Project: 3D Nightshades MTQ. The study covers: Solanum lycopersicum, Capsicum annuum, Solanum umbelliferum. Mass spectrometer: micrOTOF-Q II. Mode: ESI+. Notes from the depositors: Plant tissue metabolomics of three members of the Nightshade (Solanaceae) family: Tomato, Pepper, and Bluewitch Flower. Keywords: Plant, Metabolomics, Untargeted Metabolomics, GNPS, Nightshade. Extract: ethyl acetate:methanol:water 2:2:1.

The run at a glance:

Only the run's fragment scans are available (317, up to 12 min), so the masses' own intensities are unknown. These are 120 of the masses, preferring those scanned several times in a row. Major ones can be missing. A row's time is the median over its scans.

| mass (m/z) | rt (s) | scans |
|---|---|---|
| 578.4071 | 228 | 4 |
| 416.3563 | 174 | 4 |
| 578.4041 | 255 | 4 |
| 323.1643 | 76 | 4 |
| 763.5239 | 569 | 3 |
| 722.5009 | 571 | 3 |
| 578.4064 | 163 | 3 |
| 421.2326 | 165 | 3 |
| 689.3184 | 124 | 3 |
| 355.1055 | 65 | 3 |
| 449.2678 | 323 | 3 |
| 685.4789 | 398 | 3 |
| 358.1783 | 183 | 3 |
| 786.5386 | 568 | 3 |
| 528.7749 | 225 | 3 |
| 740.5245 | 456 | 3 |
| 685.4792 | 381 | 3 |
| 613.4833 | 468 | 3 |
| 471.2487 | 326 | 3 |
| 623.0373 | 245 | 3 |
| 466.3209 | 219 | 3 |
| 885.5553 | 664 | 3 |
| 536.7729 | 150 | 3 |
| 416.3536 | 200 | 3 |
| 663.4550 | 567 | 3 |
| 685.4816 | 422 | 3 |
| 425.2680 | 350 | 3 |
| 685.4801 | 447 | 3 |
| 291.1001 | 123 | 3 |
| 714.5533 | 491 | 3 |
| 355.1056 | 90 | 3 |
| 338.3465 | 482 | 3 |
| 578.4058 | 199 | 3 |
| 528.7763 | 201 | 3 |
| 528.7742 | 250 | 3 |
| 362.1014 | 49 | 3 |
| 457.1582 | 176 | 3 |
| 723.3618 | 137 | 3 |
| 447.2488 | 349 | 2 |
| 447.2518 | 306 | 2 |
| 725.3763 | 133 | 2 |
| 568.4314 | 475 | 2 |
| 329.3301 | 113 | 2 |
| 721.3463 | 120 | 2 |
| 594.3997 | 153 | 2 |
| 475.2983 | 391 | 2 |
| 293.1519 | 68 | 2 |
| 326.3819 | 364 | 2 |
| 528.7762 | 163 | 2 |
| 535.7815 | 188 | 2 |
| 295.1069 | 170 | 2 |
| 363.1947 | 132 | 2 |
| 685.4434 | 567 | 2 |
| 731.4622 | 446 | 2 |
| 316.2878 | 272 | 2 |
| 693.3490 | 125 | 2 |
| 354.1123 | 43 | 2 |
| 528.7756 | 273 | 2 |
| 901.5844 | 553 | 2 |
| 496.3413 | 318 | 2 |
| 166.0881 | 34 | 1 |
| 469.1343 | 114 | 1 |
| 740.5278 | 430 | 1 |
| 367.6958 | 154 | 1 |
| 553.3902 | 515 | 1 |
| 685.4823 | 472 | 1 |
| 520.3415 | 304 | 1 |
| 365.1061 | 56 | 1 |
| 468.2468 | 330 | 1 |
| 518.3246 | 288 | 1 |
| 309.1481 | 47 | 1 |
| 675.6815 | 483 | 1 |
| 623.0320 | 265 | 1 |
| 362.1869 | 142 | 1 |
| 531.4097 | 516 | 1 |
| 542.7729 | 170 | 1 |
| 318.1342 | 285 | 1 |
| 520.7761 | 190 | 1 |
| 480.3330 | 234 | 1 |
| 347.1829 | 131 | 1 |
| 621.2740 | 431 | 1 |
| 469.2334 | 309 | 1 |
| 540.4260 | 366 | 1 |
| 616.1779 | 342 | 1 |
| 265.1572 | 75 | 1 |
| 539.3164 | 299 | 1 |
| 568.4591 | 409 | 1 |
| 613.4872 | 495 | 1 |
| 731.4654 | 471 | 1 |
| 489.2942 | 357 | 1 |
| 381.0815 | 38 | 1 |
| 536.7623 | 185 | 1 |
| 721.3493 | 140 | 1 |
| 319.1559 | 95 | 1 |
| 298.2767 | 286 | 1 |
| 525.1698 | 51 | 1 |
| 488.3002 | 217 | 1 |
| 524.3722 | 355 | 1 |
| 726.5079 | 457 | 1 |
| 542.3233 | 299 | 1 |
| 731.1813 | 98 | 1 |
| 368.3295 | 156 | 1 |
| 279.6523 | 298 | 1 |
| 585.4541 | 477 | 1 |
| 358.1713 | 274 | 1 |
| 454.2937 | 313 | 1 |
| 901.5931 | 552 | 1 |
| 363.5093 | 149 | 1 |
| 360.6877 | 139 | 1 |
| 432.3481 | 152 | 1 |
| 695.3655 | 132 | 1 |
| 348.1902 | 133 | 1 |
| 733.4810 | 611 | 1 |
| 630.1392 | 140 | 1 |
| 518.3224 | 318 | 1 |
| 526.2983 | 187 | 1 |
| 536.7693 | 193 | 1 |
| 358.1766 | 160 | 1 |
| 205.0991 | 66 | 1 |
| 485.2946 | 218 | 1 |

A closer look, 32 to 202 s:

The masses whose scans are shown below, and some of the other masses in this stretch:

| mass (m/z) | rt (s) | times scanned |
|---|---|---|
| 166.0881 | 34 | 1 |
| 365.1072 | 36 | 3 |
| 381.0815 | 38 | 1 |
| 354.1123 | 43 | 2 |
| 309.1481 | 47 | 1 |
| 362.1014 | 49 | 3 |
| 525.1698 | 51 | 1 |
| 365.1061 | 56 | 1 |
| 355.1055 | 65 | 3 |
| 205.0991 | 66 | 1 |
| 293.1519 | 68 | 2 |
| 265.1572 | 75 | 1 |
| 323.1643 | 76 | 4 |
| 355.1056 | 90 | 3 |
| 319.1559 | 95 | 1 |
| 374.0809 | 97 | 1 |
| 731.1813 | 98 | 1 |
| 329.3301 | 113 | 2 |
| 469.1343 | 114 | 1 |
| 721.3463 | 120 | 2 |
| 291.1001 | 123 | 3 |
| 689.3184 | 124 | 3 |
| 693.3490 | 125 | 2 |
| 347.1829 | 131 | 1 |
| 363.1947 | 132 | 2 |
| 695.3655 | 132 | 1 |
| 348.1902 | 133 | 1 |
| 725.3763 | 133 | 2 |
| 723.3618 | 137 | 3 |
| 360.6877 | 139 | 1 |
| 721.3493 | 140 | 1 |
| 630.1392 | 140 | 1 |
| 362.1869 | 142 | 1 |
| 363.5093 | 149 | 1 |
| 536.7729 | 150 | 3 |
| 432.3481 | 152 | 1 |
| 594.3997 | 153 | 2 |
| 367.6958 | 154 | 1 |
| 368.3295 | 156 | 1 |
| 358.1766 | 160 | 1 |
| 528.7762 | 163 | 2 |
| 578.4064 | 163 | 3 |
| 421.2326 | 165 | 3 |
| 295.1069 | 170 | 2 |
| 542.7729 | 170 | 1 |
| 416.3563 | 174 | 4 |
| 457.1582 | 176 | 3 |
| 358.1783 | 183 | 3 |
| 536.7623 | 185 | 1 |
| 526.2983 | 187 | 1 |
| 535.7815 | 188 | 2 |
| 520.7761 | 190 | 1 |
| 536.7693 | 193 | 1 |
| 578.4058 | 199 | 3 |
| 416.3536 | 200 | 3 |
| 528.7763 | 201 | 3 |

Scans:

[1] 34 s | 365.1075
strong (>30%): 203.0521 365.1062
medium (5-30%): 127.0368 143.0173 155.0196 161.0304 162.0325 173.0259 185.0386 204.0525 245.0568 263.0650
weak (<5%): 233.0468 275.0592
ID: Best ion formula, uncertain: C12H22NaO11+. (p = 0.84). Likely class: Organooxygen compounds.
Peak formulas, by exact mass: 365.1062: C12H22NaO11+ precursor | 275.0592: C7H15O11+ (C5H7Na lost) | 203.0521: C6H12NaO6+ | 127.0368: C4H8NaO3+

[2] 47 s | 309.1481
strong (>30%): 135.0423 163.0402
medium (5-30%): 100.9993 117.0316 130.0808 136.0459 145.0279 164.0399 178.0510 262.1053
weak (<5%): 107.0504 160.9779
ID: Tentatively Caffeoyl lysine, NC(CCCCNC(=O)C=Cc1ccc(O)c(O)c1)C(=O)O (C15H20N2O5, [M+H]+). (p = 0.50).
Peak formulas, by exact mass: 262.1053: C14H16NO4+ (CH5NO lost) | 178.0510: C9H8NO3+ | 163.0402: C9H7O3+ | 145.0279: C9H5O2+ | 135.0423: C8H7O2+ | 107.0504: C7H7O+ | 100.9993: C2HN2O3+
Candidates for C15H20N2O5 [M+H]+, with the chance of each: Caffeoyl lysine, NC(CCCCNC(=O)C=Cc1ccc(O)c(O)c1)C(=O)O: 50% | NCCCCC(NC(=O)C=Cc1ccc(O)c(O)c1)C(=O)O (in silico): 8% | none of these: 42%

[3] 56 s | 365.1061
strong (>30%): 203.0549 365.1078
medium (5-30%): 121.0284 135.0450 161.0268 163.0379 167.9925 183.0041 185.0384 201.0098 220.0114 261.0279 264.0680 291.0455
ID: Best ion formula, uncertain: C12H22NaO11+. A better scan would help confirm this. (p = 0.88).
Peak formulas, by exact mass: 365.1078: C12H22NaO11+ precursor | 135.0450: C8H7O2+ | 121.0284: C7H5O2+

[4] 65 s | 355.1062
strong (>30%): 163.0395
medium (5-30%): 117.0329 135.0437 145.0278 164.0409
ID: [M+H]+ of C16H18O9, probably Chlorogenic Acid, O=C(C=Cc1ccc(O)c(O)c1)OC1CC(O)(C(=O)O)CC(O)C1O. (p = 0.87). Likely class: Cinnamic acids and derivatives.
Peak formulas, by exact mass: 163.0395: C9H7O3+ caffeoyl acylium | 145.0278: C9H5O2+ | 135.0437: C8H7O2+ (piece *C=Cc1ccc(O)c(O)c1) | 117.0329: C8H5O+
Candidates for C16H18O9 [M+H]+, with the chance of each: Chlorogenic Acid, O=C(C=Cc1ccc(O)c(O)c1)OC1CC(O)(C(=O)O)CC(O)C1O: 87% | Cryptochlorogenic acid, O=C(C=Cc1ccc(O)c(O)c1)OC1C(O)CC(O)(C(=O)O)CC1O: 4% | none of these: 9%

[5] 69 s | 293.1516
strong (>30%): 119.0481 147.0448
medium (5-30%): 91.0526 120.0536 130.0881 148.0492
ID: Likely formula C15H20N2O4 ([M+H]+, ion C15H21N2O4+). (p = 0.99). Likely class: Cinnamic acids and derivatives.
Peak formulas, by exact mass: 147.0448: C9H7O2+ | 130.0881: C6H12NO2+ | 119.0481: C8H7O+ | 91.0526: C7H7+
Candidates for C15H20N2O4 [M+H]+, with the chance of each: NC(CCCCNC(=O)C=Cc1ccc(O)cc1)C(=O)O (in silico): 14% | none of these: 86%

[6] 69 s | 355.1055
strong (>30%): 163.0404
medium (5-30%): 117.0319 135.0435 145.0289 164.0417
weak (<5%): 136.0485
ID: [M+H]+ of C16H18O9, probably Chlorogenic Acid, O=C(C=Cc1ccc(O)c(O)c1)OC1CC(O)(C(=O)O)CC(O)C1O. (p = 0.87). Likely class: Cinnamic acids and derivatives.
Peak formulas, by exact mass: 163.0404: C9H7O3+ caffeoyl acylium | 145.0289: C9H5O2+ | 135.0435: C8H7O2+ (piece *C=Cc1ccc(O)c(O)c1) | 117.0319: C8H5O+
Candidates for C16H18O9 [M+H]+, with the chance of each: Chlorogenic Acid, O=C(C=Cc1ccc(O)c(O)c1)OC1CC(O)(C(=O)O)CC(O)C1O: 87% | Cryptochlorogenic acid, O=C(C=Cc1ccc(O)c(O)c1)OC1C(O)CC(O)(C(=O)O)CC1O: 4% | none of these: 9%

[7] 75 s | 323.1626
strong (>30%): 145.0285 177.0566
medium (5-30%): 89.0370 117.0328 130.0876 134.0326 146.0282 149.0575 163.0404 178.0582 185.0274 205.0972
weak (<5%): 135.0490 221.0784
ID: Likely formula C16H22N2O5 ([M+H]+, ion C16H23N2O5+). (p = 0.88).
Peak formulas, by exact mass: 221.0784: C12H13O4+ | 205.0972: C11H13N2O2+ | 163.0404: C9H7O3+ | 149.0575: C4H9N2O4+ | 145.0285: C9H5O2+ | 130.0876: C6H12NO2+ | 117.0328: C8H5O+ | 89.0370: C7H5+

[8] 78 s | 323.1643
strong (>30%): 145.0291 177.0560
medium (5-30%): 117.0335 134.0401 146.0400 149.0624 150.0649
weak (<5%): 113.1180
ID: Likely formula C16H22N2O5 ([M+H]+, ion C16H23N2O5+). (p = 0.88).
Peak formulas, by exact mass: 177.0560: C10H9O3+ | 145.0291: C9H5O2+ | 117.0335: C8H5O+

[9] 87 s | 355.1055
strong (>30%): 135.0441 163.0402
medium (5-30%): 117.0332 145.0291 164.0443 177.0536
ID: [M+H]+ of C16H18O9, probably Chlorogenic Acid, O=C(C=Cc1ccc(O)c(O)c1)OC1CC(O)(C(=O)O)CC(O)C1O. (p = 0.87). Likely class: Cinnamic acids and derivatives.
Peak formulas, by exact mass: 177.0536: C10H9O3+ | 163.0402: C9H7O3+ caffeoyl acylium | 145.0291: C9H5O2+ | 135.0441: C8H7O2+ (piece *C=Cc1ccc(O)c(O)c1) | 117.0332: C8H5O+
Candidates for C16H18O9 [M+H]+, with the chance of each: Chlorogenic Acid, O=C(C=Cc1ccc(O)c(O)c1)OC1CC(O)(C(=O)O)CC(O)C1O: 87% | Cryptochlorogenic acid, O=C(C=Cc1ccc(O)c(O)c1)OC1C(O)CC(O)(C(=O)O)CC1O: 4% | none of these: 9%

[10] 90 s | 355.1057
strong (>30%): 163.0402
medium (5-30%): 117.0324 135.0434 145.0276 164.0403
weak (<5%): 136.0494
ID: [M+H]+ of C16H18O9, probably Chlorogenic Acid, O=C(C=Cc1ccc(O)c(O)c1)OC1CC(O)(C(=O)O)CC(O)C1O. (p = 0.87). Likely class: Cinnamic acids and derivatives.
Peak formulas, by exact mass: 163.0402: C9H7O3+ caffeoyl acylium | 145.0276: C9H5O2+ | 135.0434: C8H7O2+ (piece *C=Cc1ccc(O)c(O)c1) | 117.0324: C8H5O+
Candidates for C16H18O9 [M+H]+, with the chance of each: Chlorogenic Acid, O=C(C=Cc1ccc(O)c(O)c1)OC1CC(O)(C(=O)O)CC(O)C1O: 87% | Cryptochlorogenic acid, O=C(C=Cc1ccc(O)c(O)c1)OC1C(O)CC(O)(C(=O)O)CC1O: 4% | none of these: 9%

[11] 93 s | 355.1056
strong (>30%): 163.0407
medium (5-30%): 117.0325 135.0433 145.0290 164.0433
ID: [M+H]+ of C16H18O9, probably Chlorogenic Acid, O=C(C=Cc1ccc(O)c(O)c1)OC1CC(O)(C(=O)O)CC(O)C1O. (p = 0.87). Likely class: Cinnamic acids and derivatives.
Peak formulas, by exact mass: 163.0407: C9H7O3+ caffeoyl acylium | 145.0290: C9H5O2+ | 135.0433: C8H7O2+ (piece *C=Cc1ccc(O)c(O)c1) | 117.0325: C8H5O+
Candidates for C16H18O9 [M+H]+, with the chance of each: Chlorogenic Acid, O=C(C=Cc1ccc(O)c(O)c1)OC1CC(O)(C(=O)O)CC(O)C1O: 87% | Cryptochlorogenic acid, O=C(C=Cc1ccc(O)c(O)c1)OC1C(O)CC(O)(C(=O)O)CC1O: 4% | none of these: 9%

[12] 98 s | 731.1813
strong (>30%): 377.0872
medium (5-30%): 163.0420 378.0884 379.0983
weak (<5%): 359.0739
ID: The ion is C32H36NaO18+. (p = 1.00) Likely class: Organooxygen compounds.

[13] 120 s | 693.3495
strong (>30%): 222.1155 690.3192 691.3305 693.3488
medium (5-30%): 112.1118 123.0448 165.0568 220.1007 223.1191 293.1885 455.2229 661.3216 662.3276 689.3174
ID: [M+H]+ of C37H48N4O9, probably O=C(C=Cc1ccc(O)c(O)c1)NCCCN(CCCCNCCCNC(=O)CCc1ccc(O)c(O)c1)C(=O)CCc1ccc(O)c(O)c1. (p = 0.70). Likely class: Phenols.
Peak formulas, by exact mass: 693.3488: C37H49N4O9+ precursor | 661.3216: C36H45N4O8+ (CH4O lost) | 123.0448: C7H7O2+ (piece *Cc1ccc(O)c(O)c1) | 112.1118: C7H14N+
Candidates for C37H48N4O9 [M+H]+, with the chance of each: O=C(C=Cc1ccc(O)c(O)c1)NCCCN(CCCCNCCCNC(=O)CCc1ccc(O)c(O)c1)C(=O)CCc1ccc(O)c(O)c1: 70% | none of these: 30%

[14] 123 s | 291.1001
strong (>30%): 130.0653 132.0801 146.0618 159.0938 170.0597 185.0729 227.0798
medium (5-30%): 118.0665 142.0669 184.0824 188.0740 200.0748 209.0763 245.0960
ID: The ion is C14H15N2O5+. (p = 1.00). Likely class: Carboxylic acids and derivatives.
Peak formulas, by exact mass: 227.0798: C13H11N2O2+ (CH2O2 + H2O lost) | 185.0729: C11H9N2O+ | 170.0597: C11H8NO+ | 146.0618: C9H8NO+ | 142.0669: C10H8N+ | 132.0801: C9H10N+ | 130.0653: C9H8N+ | 118.0665: C8H8N+

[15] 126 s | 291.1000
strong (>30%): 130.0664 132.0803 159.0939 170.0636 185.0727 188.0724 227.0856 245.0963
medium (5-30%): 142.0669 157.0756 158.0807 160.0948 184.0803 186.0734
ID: The ion is C14H15N2O5+.

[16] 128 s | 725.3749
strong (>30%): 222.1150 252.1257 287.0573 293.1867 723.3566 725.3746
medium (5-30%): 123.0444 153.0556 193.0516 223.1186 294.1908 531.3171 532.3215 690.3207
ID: Best ion formula, uncertain: C38H53N4O10+. (p = 0.55).
Peak formulas, by exact mass: 725.3746: C38H53N4O10+ precursor | 153.0556: C8H9O3+ | 123.0444: C7H7O2+

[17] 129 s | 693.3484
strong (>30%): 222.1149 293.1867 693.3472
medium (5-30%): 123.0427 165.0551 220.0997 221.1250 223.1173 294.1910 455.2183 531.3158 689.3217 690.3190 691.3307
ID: [M+H]+ of C37H48N4O9, probably O=C(C=Cc1ccc(O)c(O)c1)NCCCN(CCCCNCCCNC(=O)CCc1ccc(O)c(O)c1)C(=O)CCc1ccc(O)c(O)c1. (p = 0.72). Likely class: Phenols.
Peak formulas, by exact mass: 693.3472: C37H49N4O9+ precursor | 221.1250: C7H17N4O4+ | 165.0551: C9H9O3+
Candidates for C37H48N4O9 [M+H]+, with the chance of each: O=C(C=Cc1ccc(O)c(O)c1)NCCCN(CCCCNCCCNC(=O)CCc1ccc(O)c(O)c1)C(=O)CCc1ccc(O)c(O)c1: 72% | none of these: 28%

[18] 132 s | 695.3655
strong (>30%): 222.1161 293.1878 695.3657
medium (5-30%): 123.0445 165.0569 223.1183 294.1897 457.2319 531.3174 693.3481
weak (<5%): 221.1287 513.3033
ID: Likely formula C37H50N4O9 ([M+H]+, ion C37H51N4O9+). (p = 0.98). Likely class: Phenols.
Peak formulas, by exact mass: 695.3657: C37H51N4O9+ precursor | 221.1287: C12H17N2O2+ | 123.0445: C7H7O2+
Candidates for C37H50N4O9 [M+H]+, with the chance of each: NCCCN(CCCCN(CCCNC(=O)CCc1ccc(O)c(O)c1)C(=O)CCc1ccc(O)c(O)c1)C(=O)CCc1ccc(O)c(O)c1: 19% | O=C(CCc1ccc(O)c(O)c1)NCCCNCCCCN(CCCNC(=O)CCc1ccc(O)c(O)c1)C(=O)CCc1ccc(O)c(O)c1 (in silico): 19% | none of these: 62%

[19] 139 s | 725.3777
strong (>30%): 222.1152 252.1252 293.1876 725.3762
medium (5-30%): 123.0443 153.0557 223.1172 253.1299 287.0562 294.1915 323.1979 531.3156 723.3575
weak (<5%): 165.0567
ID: Best ion formula, uncertain: C38H53N4O10+. (p = 0.55).
Peak formulas, by exact mass: 725.3762: C38H53N4O10+ precursor | 252.1252: C13H18NO4+ | 153.0557: C8H9O3+ | 123.0443: C7H7O2+

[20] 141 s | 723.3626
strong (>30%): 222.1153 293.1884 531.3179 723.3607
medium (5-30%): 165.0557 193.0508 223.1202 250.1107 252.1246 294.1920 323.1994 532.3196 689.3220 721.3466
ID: Best ion formula, uncertain: C38H51N4O10+. (p = 0.65).
Peak formulas, by exact mass: 723.3607: C38H51N4O10+ precursor | 689.3220: C37H45N4O9+ | 252.1246: C13H18NO4+ | 165.0557: C9H9O3+

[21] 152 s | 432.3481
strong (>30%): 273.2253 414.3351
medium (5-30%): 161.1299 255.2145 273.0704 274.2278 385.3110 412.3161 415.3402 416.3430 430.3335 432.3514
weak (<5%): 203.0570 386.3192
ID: Likely formula C27H45NO3 ([M+H]+, ion C27H46NO3+). (p = 0.96). Likely class: Steroids and steroid derivatives.
Peak formulas, by exact mass: 432.3514: C27H46NO3+ precursor | 414.3351: C27H44NO2+ (H2O lost) | 385.3110: C26H41O2+ (CH5NO lost)
Candidates for C27H45NO3 [M+H]+, with the chance of each: CC1CNC2(OC3CC4C5CCC6CC(O)CCC6(C)C5CCC4(C)C3C2C)C(O)C1: 9% | CC1CNC2C(C)C3C(CC4C5CCC6CC(O)CCC6(C)C5CCC43C)OC2(O)C1: 4% | CC1CNC2(CC1O)OC1CC3C4CCC5CC(O)CCC5(C)C4CCC3(C)C1C2C: 4% | none of these: 83%

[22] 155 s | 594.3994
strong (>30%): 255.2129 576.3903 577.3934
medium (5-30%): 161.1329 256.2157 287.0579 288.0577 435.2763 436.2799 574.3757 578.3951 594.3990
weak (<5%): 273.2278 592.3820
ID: Likely formula C33H55NO8 ([M+H]+, ion C33H56NO8+). (p = 0.91). Likely class: Steroids and steroid derivatives.
Peak formulas, by exact mass: 594.3990: C33H56NO8+ precursor | 576.3903: C33H54NO7+ (H2O lost) | 435.2763: C25H39O6+ | 255.2129: C19H27+ | 161.1329: C12H17+
Candidates for C33H55NO8 [M+H]+, with the chance of each: CC1CNC2(OC3CC4C5CCC6CC(OC7OC(CO)C(O)C(O)C7O)CCC6(C)C5CCC4(C)C3C2C)C(O)C1 (in silico): 18% | none of these: 82%

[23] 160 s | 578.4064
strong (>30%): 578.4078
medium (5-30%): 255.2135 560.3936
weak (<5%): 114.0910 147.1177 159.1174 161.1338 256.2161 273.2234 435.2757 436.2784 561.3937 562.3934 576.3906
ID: [M+H]+ of C33H55NO7; probably CC1CCC2(NC1)OC1CC3C4CCC5CC(OC6OC(CO)C(O)C(O)C6O)CCC5(C)C4CCC3(C)C1C2C or a near isomer. (p = 0.71). Likely class: Steroids and steroid derivatives.
Peak formulas, by exact mass: 578.4078: C33H56NO7+ precursor | 560.3936: C33H54NO6+ (H2O lost) | 435.2757: C25H39O6+ | 273.2234: C19H29O+ | 255.2135: C19H27+ | 161.1338: C12H17+ | 159.1174: C12H15+ | 147.1177: C11H15+ | 114.0910: C6H12NO+

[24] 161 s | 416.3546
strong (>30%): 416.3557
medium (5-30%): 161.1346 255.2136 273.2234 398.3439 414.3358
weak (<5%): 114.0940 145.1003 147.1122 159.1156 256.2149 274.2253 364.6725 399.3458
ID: [M+H]+ of C27H45NO2, probably Tomatidine, CC1CCC2(NC1)OC1CC3C4CCC5CC(O)CCC5(C)C4CCC3(C)C1C2C. (p = 0.71). Likely class: Steroids and steroid derivatives.
Peak formulas, by exact mass: 416.3557: C27H46NO2+ precursor | 398.3439: C27H44NO+ (H2O lost) | 273.2234: C19H29O+ | 255.2136: C19H27+ | 159.1156: C12H15+ | 145.1003: C11H13+
Candidates for C27H45NO2 [M+H]+, with the chance of each: Tomatidine, CC1CCC2(NC1)OC1CC3C4CCC5CC(O)CCC5(C)C4CCC3(C)C1C2C: 71% | none of these: 29%

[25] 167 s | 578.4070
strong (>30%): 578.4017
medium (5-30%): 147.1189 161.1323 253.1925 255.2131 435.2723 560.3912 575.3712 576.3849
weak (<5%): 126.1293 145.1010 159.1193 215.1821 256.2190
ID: Likely formula C33H55NO7 ([M+H]+, ion C33H56NO7+). (p = 0.81). Likely class: Steroids and steroid derivatives. A better scan would help confirm this.
Peak formulas, by exact mass: 578.4017: C33H56NO7+ precursor | 560.3912: C33H54NO6+ (H2O lost) | 435.2723: C25H39O6+ | 255.2131: C19H27+ | 253.1925: C19H25+ | 215.1821: C16H23+ | 161.1323: C12H17+ | 145.1010: C11H13+ | 126.1293: C8H16N+
Candidates for C33H55NO7 [M+H]+, with the chance of each: CC1CCC2(NC1)OC1CC3C4CCC5CC(OC6OC(CO)C(O)C(O)C6O)CCC5(C)C4CCC3(C)C1C2C: 38% | Capsicastrine, CC1CCC(C(C)C2C(O)CC3C4CC=C5CC(OC6OC(CO)C(O)C(O)C6O)CCC5(C)C4CCC32C)NC1: 16% | none of these: 46%

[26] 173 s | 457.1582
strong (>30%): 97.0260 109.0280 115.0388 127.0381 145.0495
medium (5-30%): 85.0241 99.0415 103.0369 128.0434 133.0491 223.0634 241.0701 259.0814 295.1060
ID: The ion is C17H29O14+. (p = 0.97). Likely class: Organooxygen compounds.
Peak formulas, by exact mass: 295.1060: C11H19O9+ | 259.0814: C11H15O7+ | 241.0701: C11H13O6+ | 145.0495: C6H9O4+ | 133.0491: C5H9O4+ | 127.0381: C6H7O3+ | 115.0388: C5H7O3+ | 109.0280: C6H5O2+

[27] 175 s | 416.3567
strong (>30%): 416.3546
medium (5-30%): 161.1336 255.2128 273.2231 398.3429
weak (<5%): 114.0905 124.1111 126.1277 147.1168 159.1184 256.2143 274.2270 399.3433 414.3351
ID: [M+H]+ of C27H45NO2, probably Tomatidine, CC1CCC2(NC1)OC1CC3C4CCC5CC(O)CCC5(C)C4CCC3(C)C1C2C. (p = 0.75). Likely class: Steroids and steroid derivatives.
Peak formulas, by exact mass: 416.3546: C27H46NO2+ precursor | 398.3429: C27H44NO+ (H2O lost) | 273.2231: C19H29O+ | 255.2128: C19H27+ | 161.1336: C12H17+ | 159.1184: C12H15+ | 147.1168: C11H15+ | 126.1277: C8H16N+ | 124.1111: C8H14N+ | 114.0905: C6H12NO+
Candidates for C27H45NO2 [M+H]+, with the chance of each: Tomatidine, CC1CCC2(NC1)OC1CC3C4CCC5CC(O)CCC5(C)C4CCC3(C)C1C2C: 75% | none of these: 25%

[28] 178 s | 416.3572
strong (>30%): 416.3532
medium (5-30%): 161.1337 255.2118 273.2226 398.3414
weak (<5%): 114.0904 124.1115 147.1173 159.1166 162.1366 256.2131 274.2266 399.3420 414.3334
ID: [M+H]+ of C27H45NO2, probably Tomatidine, CC1CCC2(NC1)OC1CC3C4CCC5CC(O)CCC5(C)C4CCC3(C)C1C2C. (p = 0.75). Likely class: Steroids and steroid derivatives.
Peak formulas, by exact mass: 416.3532: C27H46NO2+ precursor | 398.3414: C27H44NO+ (H2O lost) | 273.2226: C19H29O+ | 255.2118: C19H27+ | 161.1337: C12H17+ | 159.1166: C12H15+ | 147.1173: C11H15+ | 124.1115: C8H14N+ | 114.0904: C6H12NO+
Candidates for C27H45NO2 [M+H]+, with the chance of each: Tomatidine, CC1CCC2(NC1)OC1CC3C4CCC5CC(O)CCC5(C)C4CCC3(C)C1C2C: 75% | none of these: 25%

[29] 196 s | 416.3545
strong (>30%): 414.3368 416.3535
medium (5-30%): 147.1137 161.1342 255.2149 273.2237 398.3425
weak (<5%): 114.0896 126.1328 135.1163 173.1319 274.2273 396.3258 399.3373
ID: Tentatively Tomatidine, CC1CCC2(NC1)OC1CC3C4CCC5CC(O)CCC5(C)C4CCC3(C)C1C2C (C27H45NO2, [M+H]+).

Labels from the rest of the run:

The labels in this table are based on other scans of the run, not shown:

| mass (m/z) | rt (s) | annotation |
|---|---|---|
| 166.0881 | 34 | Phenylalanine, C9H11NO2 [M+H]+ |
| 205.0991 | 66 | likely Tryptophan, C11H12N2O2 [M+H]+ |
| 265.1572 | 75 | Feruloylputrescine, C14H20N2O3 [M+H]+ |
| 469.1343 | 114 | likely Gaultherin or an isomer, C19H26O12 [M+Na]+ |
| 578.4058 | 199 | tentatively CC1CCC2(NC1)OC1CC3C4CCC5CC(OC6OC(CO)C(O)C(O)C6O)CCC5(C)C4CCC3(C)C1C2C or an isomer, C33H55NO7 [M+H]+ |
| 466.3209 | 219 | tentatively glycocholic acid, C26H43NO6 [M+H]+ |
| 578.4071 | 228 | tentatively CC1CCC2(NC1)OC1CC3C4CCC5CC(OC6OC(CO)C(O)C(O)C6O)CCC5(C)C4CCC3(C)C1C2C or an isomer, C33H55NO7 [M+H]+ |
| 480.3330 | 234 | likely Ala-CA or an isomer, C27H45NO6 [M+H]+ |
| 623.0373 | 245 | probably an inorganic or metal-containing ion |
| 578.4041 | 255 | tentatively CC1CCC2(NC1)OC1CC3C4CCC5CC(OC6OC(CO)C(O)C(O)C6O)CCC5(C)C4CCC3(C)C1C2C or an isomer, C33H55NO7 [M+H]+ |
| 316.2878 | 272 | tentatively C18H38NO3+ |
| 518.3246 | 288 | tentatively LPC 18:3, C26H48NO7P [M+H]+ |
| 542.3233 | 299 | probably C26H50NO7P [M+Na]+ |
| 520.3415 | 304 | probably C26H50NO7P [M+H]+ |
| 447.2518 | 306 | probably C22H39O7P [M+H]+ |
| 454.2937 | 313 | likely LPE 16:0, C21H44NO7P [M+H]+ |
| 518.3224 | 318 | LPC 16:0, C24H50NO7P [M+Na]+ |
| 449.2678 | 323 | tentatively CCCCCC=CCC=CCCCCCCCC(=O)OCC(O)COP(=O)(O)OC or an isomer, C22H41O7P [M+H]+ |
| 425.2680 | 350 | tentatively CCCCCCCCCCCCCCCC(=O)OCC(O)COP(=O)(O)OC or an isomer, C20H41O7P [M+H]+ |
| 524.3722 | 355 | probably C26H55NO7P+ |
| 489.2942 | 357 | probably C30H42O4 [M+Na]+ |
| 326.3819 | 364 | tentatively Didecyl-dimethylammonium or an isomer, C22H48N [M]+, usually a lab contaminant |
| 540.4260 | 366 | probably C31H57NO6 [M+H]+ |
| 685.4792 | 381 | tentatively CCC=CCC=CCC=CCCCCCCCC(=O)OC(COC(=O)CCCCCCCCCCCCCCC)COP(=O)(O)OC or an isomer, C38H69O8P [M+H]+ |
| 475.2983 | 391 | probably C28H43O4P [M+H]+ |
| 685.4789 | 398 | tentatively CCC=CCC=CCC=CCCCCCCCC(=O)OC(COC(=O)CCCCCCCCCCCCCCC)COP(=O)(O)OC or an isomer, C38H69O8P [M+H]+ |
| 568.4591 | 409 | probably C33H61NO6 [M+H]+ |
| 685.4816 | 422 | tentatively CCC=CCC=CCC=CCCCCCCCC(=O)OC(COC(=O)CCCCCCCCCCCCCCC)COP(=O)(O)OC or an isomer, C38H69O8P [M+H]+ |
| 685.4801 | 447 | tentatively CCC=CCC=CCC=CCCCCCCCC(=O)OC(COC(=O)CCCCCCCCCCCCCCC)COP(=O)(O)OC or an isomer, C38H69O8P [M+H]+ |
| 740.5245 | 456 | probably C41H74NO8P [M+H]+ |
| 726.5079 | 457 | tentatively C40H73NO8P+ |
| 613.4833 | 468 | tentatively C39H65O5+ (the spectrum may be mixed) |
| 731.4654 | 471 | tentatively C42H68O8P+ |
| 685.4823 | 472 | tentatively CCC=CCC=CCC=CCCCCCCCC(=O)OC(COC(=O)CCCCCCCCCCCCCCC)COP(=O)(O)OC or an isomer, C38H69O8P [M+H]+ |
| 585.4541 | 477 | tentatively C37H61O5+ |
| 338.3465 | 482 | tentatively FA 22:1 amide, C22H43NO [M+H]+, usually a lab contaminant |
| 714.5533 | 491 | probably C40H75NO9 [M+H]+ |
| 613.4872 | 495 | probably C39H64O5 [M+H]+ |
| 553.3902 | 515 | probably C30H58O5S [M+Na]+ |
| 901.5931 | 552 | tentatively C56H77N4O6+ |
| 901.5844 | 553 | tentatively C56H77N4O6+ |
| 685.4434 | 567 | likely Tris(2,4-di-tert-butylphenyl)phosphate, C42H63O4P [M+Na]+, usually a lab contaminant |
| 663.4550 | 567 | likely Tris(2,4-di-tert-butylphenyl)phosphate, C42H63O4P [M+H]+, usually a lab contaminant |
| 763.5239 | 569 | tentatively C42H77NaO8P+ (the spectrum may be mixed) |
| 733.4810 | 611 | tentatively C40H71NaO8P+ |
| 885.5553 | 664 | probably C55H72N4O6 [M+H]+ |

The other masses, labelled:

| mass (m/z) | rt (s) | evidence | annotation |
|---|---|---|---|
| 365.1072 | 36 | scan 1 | tentatively C12H22NaO11+ |
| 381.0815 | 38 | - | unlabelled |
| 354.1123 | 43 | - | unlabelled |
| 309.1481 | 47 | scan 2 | tentatively Caffeoyl lysine, C15H20N2O5 [M+H]+ |
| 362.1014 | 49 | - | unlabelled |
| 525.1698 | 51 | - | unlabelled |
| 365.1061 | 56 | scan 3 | tentatively C12H22NaO11+ |
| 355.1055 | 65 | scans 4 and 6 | likely Chlorogenic Acid, C16H18O9 [M+H]+ |
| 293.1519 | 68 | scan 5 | probably C15H20N2O4 [M+H]+ |
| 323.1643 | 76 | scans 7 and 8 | probably C16H22N2O5 [M+H]+ |
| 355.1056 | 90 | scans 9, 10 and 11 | likely Chlorogenic Acid, C16H18O9 [M+H]+ |
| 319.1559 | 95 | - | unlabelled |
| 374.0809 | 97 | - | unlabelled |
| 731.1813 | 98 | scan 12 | C32H36NaO18+ |
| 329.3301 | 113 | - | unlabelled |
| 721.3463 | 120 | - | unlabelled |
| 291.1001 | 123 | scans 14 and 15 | C14H15N2O5+ |
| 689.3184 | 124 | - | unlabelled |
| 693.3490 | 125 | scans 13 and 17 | likely O=C(C=Cc1ccc(O)c(O)c1)NCCCN(CCCCNCCCNC(=O)CCc1ccc(O)c(O)c1)C(=O)CCc1ccc(O)c(O)c1, C37H48N4O9 [M+H]+ |
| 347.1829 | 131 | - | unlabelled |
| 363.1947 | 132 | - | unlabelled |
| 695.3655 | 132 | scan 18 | probably C37H50N4O9 [M+H]+ |
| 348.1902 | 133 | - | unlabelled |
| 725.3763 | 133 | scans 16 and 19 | tentatively C38H53N4O10+ |
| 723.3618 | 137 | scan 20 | tentatively C38H51N4O10+ |
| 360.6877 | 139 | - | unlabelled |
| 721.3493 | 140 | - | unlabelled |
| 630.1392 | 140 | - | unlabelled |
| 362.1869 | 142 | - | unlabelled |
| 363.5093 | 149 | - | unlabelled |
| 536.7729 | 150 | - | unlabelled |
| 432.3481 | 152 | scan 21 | probably C27H45NO3 [M+H]+ |
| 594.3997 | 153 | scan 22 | probably C33H55NO8 [M+H]+ |
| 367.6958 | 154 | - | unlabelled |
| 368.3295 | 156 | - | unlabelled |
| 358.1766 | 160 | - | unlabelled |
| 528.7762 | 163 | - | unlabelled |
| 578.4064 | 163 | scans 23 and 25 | likely CC1CCC2(NC1)OC1CC3C4CCC5CC(OC6OC(CO)C(O)C(O)C6O)CCC5(C)C4CCC3(C)C1C2C or an isomer, C33H55NO7 [M+H]+ |
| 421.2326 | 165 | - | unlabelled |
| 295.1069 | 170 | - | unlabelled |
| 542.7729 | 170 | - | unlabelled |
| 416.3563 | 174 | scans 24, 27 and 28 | likely Tomatidine, C27H45NO2 [M+H]+ |
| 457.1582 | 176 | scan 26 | C17H29O14+ |
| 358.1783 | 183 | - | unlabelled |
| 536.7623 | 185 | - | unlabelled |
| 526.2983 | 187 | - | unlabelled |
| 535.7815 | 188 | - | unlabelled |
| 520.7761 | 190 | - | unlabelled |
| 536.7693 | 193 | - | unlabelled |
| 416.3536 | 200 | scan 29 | tentatively Tomatidine, C27H45NO2 [M+H]+ |
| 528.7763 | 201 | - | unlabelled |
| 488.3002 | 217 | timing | probably [M+Na]+ of the molecule that gives 466.3209 (tentatively glycocholic acid) |
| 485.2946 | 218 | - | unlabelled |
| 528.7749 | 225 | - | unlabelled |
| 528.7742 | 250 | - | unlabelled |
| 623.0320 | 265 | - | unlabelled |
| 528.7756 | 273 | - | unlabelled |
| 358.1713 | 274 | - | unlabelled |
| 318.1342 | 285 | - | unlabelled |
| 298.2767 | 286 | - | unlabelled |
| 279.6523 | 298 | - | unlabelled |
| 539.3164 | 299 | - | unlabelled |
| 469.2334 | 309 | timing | probably [M+Na]+ of the molecule that gives 447.2518 (C22H39O7P) |
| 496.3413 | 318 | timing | probably [M+H]+ of the molecule that gives 518.3224 (LPC 16:0) |
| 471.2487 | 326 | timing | probably [M+Na]+ of the molecule that gives 449.2678 (tentatively CCCCCC=CCC=CCCCCCCCC(=O)OCC(O)COP(=O)(O)OC or an isomer) |
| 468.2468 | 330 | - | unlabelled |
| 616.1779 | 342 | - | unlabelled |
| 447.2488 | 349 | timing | probably [M+Na]+ of the molecule that gives 425.2680 (tentatively CCCCCCCCCCCCCCCC(=O)OCC(O)COP(=O)(O)OC or an isomer) |
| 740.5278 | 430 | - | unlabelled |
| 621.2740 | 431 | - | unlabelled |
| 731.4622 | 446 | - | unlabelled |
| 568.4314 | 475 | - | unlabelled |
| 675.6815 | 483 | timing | probably [2M+H]+ of the molecule that gives 338.3465 (tentatively FA 22:1 amide), usually a lab contaminant |
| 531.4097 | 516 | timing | probably [M+H]+ of the molecule that gives 553.3902 (C30H58O5S) |
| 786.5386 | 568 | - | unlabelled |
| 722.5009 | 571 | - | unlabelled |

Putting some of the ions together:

- At 219 s, 2 masses probably come from one molecule, tentatively glycocholic acid (C26H43NO6): 466.3209 [M+H]+ and 488.3002 [M+Na]+.
- At 306 s, 2 masses probably come from one molecule, C22H39O7P: 447.2518 [M+H]+ and 469.2334 [M+Na]+.
- At 318 s, 2 masses probably come from one molecule, LPC 16:0 (C24H50NO7P): 518.3224 [M+Na]+ and 496.3413 [M+H]+.
- At 323 s, 2 masses probably come from one molecule, tentatively CCCCCC=CCC=CCCCCCCCC(=O)OCC(O)COP(=O)(O)OC or an isomer (C22H41O7P): 449.2678 [M+H]+ and 471.2487 [M+Na]+.
- At 350 s, 2 masses probably come from one molecule, tentatively CCCCCCCCCCCCCCCC(=O)OCC(O)COP(=O)(O)OC or an isomer (C20H41O7P): 425.2680 [M+H]+ and 447.2488 [M+Na]+.
- At 482 s, 2 masses probably come from one molecule, tentatively FA 22:1 amide (C22H43NO), usually a lab contaminant: 338.3465 [M+H]+ and 675.6815 [2M+H]+.
- At 515 s, 2 masses probably come from one molecule, C30H58O5S: 553.3902 [M+Na]+ and 531.4097 [M+H]+.